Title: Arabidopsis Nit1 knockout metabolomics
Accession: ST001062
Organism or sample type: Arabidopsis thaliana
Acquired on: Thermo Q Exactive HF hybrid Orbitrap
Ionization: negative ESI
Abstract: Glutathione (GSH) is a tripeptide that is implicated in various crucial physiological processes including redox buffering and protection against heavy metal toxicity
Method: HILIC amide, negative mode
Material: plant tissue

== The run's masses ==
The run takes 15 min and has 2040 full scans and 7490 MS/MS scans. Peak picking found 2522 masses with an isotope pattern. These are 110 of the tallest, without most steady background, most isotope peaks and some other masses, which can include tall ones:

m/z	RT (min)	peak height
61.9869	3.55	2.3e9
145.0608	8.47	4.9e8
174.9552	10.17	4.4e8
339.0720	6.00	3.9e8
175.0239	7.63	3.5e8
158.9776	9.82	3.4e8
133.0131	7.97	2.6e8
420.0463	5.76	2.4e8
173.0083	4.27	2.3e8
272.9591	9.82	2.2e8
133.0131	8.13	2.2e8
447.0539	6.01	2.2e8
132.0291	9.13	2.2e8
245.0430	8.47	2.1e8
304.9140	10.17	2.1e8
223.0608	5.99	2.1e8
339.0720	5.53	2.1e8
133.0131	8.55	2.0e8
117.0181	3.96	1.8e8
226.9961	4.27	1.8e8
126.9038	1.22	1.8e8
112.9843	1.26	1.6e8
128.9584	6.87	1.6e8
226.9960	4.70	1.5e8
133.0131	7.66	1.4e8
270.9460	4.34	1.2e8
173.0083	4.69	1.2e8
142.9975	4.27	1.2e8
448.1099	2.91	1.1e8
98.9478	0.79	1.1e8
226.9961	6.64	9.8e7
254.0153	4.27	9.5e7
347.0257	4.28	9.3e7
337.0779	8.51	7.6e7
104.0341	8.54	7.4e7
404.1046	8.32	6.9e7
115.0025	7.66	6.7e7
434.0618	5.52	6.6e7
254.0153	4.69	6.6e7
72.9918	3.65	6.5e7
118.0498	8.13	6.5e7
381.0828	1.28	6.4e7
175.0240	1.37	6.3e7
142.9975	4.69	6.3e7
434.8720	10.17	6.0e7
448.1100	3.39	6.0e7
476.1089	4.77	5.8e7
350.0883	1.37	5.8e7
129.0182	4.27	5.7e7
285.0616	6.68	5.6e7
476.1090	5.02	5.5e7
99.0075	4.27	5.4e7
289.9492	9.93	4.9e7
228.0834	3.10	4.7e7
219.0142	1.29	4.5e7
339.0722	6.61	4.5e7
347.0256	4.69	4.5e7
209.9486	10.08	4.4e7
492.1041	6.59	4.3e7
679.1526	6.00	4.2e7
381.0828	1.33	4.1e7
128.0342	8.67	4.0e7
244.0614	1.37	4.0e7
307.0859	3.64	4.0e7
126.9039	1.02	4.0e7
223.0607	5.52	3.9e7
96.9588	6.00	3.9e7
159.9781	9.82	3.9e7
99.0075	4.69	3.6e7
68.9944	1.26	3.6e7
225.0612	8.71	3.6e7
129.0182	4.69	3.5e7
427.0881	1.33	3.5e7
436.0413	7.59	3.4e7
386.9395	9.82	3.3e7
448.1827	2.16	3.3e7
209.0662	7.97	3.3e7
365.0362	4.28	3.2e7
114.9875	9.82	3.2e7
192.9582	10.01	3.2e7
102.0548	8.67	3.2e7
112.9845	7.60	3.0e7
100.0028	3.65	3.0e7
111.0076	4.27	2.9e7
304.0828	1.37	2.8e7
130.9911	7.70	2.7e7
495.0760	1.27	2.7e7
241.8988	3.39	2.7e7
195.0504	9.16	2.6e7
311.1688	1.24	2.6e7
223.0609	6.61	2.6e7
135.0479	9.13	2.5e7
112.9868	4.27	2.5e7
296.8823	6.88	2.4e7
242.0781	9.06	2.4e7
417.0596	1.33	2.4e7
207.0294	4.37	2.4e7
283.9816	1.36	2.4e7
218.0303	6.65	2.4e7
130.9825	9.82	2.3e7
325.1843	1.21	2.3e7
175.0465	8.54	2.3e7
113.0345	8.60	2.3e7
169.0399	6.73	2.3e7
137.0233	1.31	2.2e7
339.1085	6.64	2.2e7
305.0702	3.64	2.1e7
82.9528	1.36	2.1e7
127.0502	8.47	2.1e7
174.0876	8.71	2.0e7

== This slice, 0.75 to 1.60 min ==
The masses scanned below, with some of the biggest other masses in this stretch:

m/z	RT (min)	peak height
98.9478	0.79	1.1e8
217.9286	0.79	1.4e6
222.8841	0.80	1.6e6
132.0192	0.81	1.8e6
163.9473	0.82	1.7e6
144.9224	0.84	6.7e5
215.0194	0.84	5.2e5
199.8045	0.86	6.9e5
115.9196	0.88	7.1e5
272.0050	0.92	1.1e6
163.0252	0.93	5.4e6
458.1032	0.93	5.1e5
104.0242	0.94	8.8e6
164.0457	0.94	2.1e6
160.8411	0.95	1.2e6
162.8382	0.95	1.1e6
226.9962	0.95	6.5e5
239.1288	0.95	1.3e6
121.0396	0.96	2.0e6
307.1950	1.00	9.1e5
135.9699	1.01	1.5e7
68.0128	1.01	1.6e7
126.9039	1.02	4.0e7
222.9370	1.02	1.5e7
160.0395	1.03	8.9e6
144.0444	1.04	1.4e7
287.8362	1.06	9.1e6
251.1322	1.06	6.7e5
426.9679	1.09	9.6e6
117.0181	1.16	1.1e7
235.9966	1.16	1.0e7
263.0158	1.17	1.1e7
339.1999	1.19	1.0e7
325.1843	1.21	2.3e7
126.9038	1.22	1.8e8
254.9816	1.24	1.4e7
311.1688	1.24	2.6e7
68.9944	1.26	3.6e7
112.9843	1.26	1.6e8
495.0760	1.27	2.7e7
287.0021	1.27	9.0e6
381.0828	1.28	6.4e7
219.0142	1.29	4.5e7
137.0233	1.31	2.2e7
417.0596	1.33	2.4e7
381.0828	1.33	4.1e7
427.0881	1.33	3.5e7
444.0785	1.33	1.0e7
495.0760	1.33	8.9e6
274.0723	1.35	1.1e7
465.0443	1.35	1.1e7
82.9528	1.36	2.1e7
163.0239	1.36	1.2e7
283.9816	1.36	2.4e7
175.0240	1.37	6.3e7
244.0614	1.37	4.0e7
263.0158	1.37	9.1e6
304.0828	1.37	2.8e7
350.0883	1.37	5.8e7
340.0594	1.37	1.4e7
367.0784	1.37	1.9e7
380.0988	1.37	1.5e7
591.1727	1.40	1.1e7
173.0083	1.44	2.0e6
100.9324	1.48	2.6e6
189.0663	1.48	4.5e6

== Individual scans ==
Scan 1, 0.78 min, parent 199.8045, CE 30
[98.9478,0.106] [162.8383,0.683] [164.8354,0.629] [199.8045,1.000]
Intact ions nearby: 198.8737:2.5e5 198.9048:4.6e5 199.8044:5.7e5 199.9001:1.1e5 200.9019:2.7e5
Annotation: Reads as inorganic or metal-containing ion. A better scan would help confirm this. Estimated probability 0.78.

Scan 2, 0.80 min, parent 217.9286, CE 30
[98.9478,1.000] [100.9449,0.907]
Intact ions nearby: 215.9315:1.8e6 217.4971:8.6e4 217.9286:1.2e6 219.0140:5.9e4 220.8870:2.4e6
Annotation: Reads as inorganic or metal-containing ion. Estimated probability 0.65.

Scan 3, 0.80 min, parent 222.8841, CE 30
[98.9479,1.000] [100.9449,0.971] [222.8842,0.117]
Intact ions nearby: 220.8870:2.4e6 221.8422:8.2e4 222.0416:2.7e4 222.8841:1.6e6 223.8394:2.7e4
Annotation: Reads as inorganic or metal-containing ion. A better scan would help confirm this. Estimated probability 0.78.

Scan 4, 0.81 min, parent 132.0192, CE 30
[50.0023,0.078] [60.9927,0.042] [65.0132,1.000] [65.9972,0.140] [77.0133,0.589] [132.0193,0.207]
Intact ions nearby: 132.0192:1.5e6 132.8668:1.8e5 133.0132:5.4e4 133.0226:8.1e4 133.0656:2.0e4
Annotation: Ion C6H2N3O-, likely [M-H]- of C6H3N3O; structure open. Estimated probability 0.83.
Annotated peaks:
- 50.0023: C3N-
- 65.0132: C3HN2-
- 65.9972: C3NO-
- 77.0133: C4HN2-
- 132.0193: precursor
Ranked candidates for C6H3N3O [M-H]-:
- 10% 2-oxopropane-1,1,3-tricarbonitrile, N#CCC(=O)C(C#N)C#N
- 5% 2-(iminomethylidene)-3-oxopentanedinitrile, N#CCC(=O)C(=C=N)C#N
- 5% imidazo[4,5-c]pyridin-4-one, O=C1N=CC=C2N=CN=C12
- 80% other

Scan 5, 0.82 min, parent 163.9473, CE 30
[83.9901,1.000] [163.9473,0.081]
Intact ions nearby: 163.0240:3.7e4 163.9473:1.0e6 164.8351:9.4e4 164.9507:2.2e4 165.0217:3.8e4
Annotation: Mass differences fit SO3 to 83.9901. Formula candidates: C3H2NO3S2- 0.70. If right, neutral C3H3NO3S2, [M-H]-.

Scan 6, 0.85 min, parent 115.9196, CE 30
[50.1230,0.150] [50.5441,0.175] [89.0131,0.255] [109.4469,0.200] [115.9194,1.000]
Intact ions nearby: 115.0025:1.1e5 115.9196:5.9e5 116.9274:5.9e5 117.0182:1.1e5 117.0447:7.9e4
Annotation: Reads as inorganic or metal-containing ion. A better scan would help confirm this. Estimated probability 0.77.

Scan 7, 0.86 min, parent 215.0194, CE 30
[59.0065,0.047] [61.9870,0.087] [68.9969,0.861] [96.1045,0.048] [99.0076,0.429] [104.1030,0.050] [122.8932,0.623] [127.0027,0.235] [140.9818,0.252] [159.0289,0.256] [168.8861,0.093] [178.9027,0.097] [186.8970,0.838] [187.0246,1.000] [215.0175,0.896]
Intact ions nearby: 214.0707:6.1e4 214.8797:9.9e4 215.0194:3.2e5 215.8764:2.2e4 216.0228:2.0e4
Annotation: Best ion formula, uncertain: C8H7O7-.

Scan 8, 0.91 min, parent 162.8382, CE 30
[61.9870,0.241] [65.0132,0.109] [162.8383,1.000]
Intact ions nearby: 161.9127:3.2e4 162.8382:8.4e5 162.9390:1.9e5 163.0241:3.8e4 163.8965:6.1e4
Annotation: Reads as inorganic or metal-containing ion. A better scan would help confirm this. Estimated probability 0.78.

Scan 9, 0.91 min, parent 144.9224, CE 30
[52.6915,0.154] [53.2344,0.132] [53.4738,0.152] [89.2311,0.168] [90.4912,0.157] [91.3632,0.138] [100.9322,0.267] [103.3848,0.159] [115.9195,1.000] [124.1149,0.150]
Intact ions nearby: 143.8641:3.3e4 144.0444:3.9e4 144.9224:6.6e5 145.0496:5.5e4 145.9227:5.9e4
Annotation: Reads as inorganic or metal-containing ion. A better scan would help confirm this. Estimated probability 0.77.

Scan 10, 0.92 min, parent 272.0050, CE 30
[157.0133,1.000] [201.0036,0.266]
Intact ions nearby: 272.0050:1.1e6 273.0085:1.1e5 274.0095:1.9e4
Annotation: Formula candidates: C9H6NO9- 0.74; C10H10NO4S2- 0.22. If right, neutral C9H7NO9, [M-H]-. Under C9H6NO9-: peaks explained: 201.0036 C7H5O7-, 157.0133 C6H5O5-.

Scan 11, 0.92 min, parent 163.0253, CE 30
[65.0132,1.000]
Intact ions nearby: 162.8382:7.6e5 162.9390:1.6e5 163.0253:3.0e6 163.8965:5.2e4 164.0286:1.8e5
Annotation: Best ion formula, uncertain: C5H7O6-. This ion alone may not settle the call. Some main peaks are unassigned, so the spectrum may be mixed.

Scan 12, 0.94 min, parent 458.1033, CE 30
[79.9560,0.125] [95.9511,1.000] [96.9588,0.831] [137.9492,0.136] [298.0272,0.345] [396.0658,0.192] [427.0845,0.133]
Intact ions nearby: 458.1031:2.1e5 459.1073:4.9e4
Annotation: Formula candidates: C21H20N3O7S- 0.36; C19H25NO8PS- 0.24.

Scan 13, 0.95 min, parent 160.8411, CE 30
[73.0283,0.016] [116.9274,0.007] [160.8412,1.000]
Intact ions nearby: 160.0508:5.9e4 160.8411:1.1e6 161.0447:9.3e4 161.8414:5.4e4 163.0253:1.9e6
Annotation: Reads as inorganic or metal-containing ion. A better scan would help confirm this. Estimated probability 0.78.

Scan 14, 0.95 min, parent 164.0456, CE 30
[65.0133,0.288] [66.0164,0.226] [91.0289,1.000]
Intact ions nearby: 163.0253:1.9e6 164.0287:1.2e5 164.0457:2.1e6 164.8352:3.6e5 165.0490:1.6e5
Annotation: Best ion formula, uncertain: C7H6N3O2-. This ion alone may not settle the call. Estimated probability 0.68.
Annotated peaks:
- 65.0133: C3HN2-
- 91.0289: C5H3N2-

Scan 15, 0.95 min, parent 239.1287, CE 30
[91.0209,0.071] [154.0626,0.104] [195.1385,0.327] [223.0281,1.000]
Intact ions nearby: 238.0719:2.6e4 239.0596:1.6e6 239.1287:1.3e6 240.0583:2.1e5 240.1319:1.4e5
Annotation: Ion C13H19O4-, likely [M-H]- of C13H20O4; structure open. Some main peaks are unassigned, so the spectrum may be mixed. The spectrum may be mixed.

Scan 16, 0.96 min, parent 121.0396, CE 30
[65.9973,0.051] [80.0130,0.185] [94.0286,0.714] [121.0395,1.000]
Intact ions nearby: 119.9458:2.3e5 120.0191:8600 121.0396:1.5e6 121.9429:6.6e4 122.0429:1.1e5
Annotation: Ion C6H5N2O-, likely [M-H]- of C6H6N2O; structure open. Estimated probability 0.87.
Annotated peaks:
- 65.9973: C3NO-
- 80.0130: C4H2NO-
- 94.0286: C5H4NO-
- 121.0395: precursor

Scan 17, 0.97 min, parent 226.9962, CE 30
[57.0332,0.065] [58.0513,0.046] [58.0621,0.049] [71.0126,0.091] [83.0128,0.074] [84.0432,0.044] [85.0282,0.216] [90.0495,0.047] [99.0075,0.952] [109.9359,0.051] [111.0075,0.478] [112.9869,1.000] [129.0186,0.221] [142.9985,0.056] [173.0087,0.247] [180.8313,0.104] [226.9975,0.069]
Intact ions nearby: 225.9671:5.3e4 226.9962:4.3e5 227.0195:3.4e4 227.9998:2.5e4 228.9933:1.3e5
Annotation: Ion C6H8ClO7-, likely [M-H]- of C6H9ClO7; structure open. Estimated probability 0.80.
Annotated peaks:
- 57.0332: C3H5O-
- 71.0126: C3H3O2-
- 83.0128: C4H3O2-
- 85.0282: C4H5O2-
- 99.0075: C4H3O3-
- 111.0075: C5H3O3-
- 112.9869: C4HO4-
- 129.0186: C5H5O4-
- 173.0087: C6H5O6-
Ranked candidates:
- 8% O=C1OC(C(O)CO)C2(O)OC12O as [M+Cl]-
- 7% 5-[(1S)-1,2-dihydroxyethyl]-4-hydroperoxyoxolane-2,3-dione, O=C1OC(C(O)CO)C(OO)C1=O as [M+Cl]-
- 6% 5-[(1S)-1,2-dihydroxyethyl]-3,3-dihydroxyoxolane-2,4-dione, O=C1OC(C(O)CO)C(=O)C1(O)O as [M+Cl]-
- 4% O=C(O)C(O)C(O)C(Cl)C(O)C(=O)O as [M-H]- (in silico)
- 75% other

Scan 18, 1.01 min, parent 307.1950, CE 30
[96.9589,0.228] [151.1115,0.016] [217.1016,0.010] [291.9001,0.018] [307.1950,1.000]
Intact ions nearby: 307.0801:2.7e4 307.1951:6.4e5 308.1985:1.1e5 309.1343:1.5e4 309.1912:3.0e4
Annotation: Formula candidates: C15H31O4S- 0.64. If right, neutral C15H32O4S, [M-H]-. Under C15H31O4S-: assigned ions: 151.1115 C10H15O-, 96.9589 HO4S-.

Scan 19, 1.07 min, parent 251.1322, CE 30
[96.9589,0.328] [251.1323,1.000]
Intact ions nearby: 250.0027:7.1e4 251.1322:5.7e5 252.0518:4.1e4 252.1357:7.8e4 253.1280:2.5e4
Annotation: Formula candidates: C11H23O4S- 0.75. If right, neutral C11H24O4S, [M-H]-.

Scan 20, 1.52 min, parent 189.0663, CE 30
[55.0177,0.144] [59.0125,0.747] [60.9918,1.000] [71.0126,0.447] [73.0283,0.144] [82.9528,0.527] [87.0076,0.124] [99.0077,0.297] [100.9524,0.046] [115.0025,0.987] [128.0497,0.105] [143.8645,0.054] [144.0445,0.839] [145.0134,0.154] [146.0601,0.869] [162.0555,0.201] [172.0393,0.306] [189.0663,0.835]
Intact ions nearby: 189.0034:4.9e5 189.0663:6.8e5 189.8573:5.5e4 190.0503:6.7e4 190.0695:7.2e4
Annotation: Ion C10H9N2O2-, likely [M-H]- of C10H10N2O2; structure open. A better scan would help confirm this. Estimated probability 0.89.
Annotated peaks:
- 55.0177: C3H3O-
- 59.0125: C2H3O2-
- 71.0126: C3H3O2-
- 73.0283: C3H5O2-
- 128.0497: C9H6N-
- 144.0445: C9H6NO-
- 146.0601: C9H8NO-
- 162.0555: C9H8NO2-
- 172.0393: C10H6NO2-
- 189.0663: precursor
Ranked candidates for C10H10N2O2 [M-H]-:
- 22% 2-(2-hydroxy-1H-indol-3-yl)acetamide, NC(=O)Cc1c(O)[nH]c2ccccc12
- 14% 2-(4-hydroxy-1H-indol-3-yl)acetamide, NC(=O)Cc1c[nH]c2cccc(O)c12
- 3% 2-(1-hydroxyindol-3-yl)acetamide, NC(=O)Cc1cn(O)c2ccccc12
- 3% 2-(5-hydroxy-1H-indol-3-yl)acetamide, NC(=O)Cc1c[nH]c2ccc(O)cc12
- 58% other

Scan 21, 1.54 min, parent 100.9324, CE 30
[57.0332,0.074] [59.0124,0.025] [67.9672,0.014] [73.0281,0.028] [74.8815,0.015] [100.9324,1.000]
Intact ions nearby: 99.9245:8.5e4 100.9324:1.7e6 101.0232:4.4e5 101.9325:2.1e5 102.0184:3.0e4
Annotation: Unassigned.

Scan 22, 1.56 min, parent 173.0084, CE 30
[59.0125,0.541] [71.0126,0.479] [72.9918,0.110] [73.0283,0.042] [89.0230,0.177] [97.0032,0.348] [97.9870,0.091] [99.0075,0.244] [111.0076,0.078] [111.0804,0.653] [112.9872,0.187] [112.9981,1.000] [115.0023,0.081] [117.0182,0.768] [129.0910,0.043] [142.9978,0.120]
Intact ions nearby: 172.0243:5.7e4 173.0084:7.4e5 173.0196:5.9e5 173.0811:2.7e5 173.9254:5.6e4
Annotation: The ion is C6H5O6-. Estimated probability 0.92. The spectrum may be mixed.
Annotated peaks:
- 59.0125: C2H3O2-
- 71.0126: C3H3O2-
- 72.9918: C2HO3-
- 73.0283: C3H5O2-
- 89.0230: C3H5O3-
- 99.0075: C4H3O3-
- 111.0076: C5H3O3-
- 112.9872: C4HO4-
- 117.0182: C4H5O4-
- 142.9978: C5H3O5-

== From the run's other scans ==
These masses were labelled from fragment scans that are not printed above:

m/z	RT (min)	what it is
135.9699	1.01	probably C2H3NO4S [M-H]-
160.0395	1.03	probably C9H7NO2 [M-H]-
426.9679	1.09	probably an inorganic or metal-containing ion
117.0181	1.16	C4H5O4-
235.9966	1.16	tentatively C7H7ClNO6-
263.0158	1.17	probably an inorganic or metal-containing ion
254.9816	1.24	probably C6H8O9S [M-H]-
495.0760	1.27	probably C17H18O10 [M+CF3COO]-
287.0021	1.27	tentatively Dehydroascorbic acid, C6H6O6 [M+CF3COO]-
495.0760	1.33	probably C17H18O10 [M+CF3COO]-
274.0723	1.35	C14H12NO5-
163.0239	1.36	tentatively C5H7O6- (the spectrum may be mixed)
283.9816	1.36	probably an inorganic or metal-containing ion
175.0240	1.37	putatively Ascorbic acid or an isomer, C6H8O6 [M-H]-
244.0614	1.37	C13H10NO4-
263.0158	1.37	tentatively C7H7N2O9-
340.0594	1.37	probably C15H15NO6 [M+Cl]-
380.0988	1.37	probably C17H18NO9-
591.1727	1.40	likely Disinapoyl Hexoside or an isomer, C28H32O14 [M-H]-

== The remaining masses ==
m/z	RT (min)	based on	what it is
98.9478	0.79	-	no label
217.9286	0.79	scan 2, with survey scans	probably an isotope peak of 215.9315
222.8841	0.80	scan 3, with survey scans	probably an isotope peak of 220.8870
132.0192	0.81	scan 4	probably C6H3N3O [M-H]-
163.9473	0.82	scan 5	no label
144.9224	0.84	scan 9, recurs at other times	probably an inorganic or metal-containing ion (perhaps background, or a peak's tail)
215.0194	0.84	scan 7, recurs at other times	tentatively C8H7O7- (perhaps background, or a peak's tail)
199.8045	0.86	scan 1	probably an inorganic or metal-containing ion
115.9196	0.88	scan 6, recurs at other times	probably an inorganic or metal-containing ion (perhaps background, or a peak's tail)
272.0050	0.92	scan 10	no label
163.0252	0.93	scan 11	tentatively C5H7O6- (the spectrum may be mixed)
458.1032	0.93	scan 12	no label
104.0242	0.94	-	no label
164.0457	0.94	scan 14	tentatively C7H6N3O2-
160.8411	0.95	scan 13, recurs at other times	probably an inorganic or metal-containing ion (perhaps background, or a peak's tail)
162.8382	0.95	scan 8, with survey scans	probably an isotope peak of 160.8411
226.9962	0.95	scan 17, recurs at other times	probably C6H9ClO7 [M-H]- (perhaps background, or a peak's tail)
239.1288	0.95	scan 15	probably C13H20O4 [M-H]- (the spectrum may be mixed)
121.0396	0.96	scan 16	probably C6H6N2O [M-H]-
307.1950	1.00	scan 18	no label
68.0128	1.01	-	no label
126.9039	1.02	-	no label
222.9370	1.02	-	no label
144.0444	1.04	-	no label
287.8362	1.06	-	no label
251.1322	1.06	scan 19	no label
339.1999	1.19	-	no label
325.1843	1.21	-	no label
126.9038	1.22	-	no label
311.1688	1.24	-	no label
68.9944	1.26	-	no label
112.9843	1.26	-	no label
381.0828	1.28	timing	probably [M-H]- of the molecule that gives 495.0760 (C17H18O10)
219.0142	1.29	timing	probably [M+HCOO]- of the molecule that gives 287.0021 (tentatively Dehydroascorbic acid)
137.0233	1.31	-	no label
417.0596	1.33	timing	probably [M+Cl]- of the molecule that gives 495.0760 (C17H18O10)
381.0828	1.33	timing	probably [M-H]- of the molecule that gives 495.0760 (C17H18O10)
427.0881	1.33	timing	probably [M+HCOO]- of the molecule that gives 495.0760 (C17H18O10)
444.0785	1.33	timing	probably [M+NO3]- of the molecule that gives 495.0760 (C17H18O10)
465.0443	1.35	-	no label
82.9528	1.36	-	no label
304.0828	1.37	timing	probably [M-H]- of the molecule that gives 340.0594 (C15H15NO6)
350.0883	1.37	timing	probably [M+HCOO]- of the molecule that gives 340.0594 (C15H15NO6)
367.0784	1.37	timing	probably [M+NO3]- of the molecule that gives 340.0594 (C15H15NO6)
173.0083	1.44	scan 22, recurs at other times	C6H5O6- (the spectrum may be mixed) (perhaps background, or a peak's tail)
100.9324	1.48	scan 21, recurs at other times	no label (perhaps background, or a peak's tail)
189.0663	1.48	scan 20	probably C10H10N2O2 [M-H]-

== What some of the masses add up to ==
- At 1.27 min, 2 masses probably come from one molecule, C17H18O10: 495.0760 [M+CF3COO]- and 381.0828 [M-H]-.
- At 1.27 min, 2 masses probably come from one molecule, tentatively Dehydroascorbic acid (C6H6O6): 287.0021 [M+CF3COO]- and 219.0142 [M+HCOO]-.
- At 1.33 min, 5 masses probably come from one molecule, C17H18O10: 495.0760 [M+CF3COO]-, 381.0828 [M-H]-, 427.0881 [M+HCOO]-, 417.0596 [M+Cl]- and 444.0785 [M+NO3]-.
- At 1.37 min, 4 masses probably come from one molecule, C15H15NO6: 340.0594 [M+Cl]-, 304.0828 [M-H]-, 350.0883 [M+HCOO]- and 367.0784 [M+NO3]-.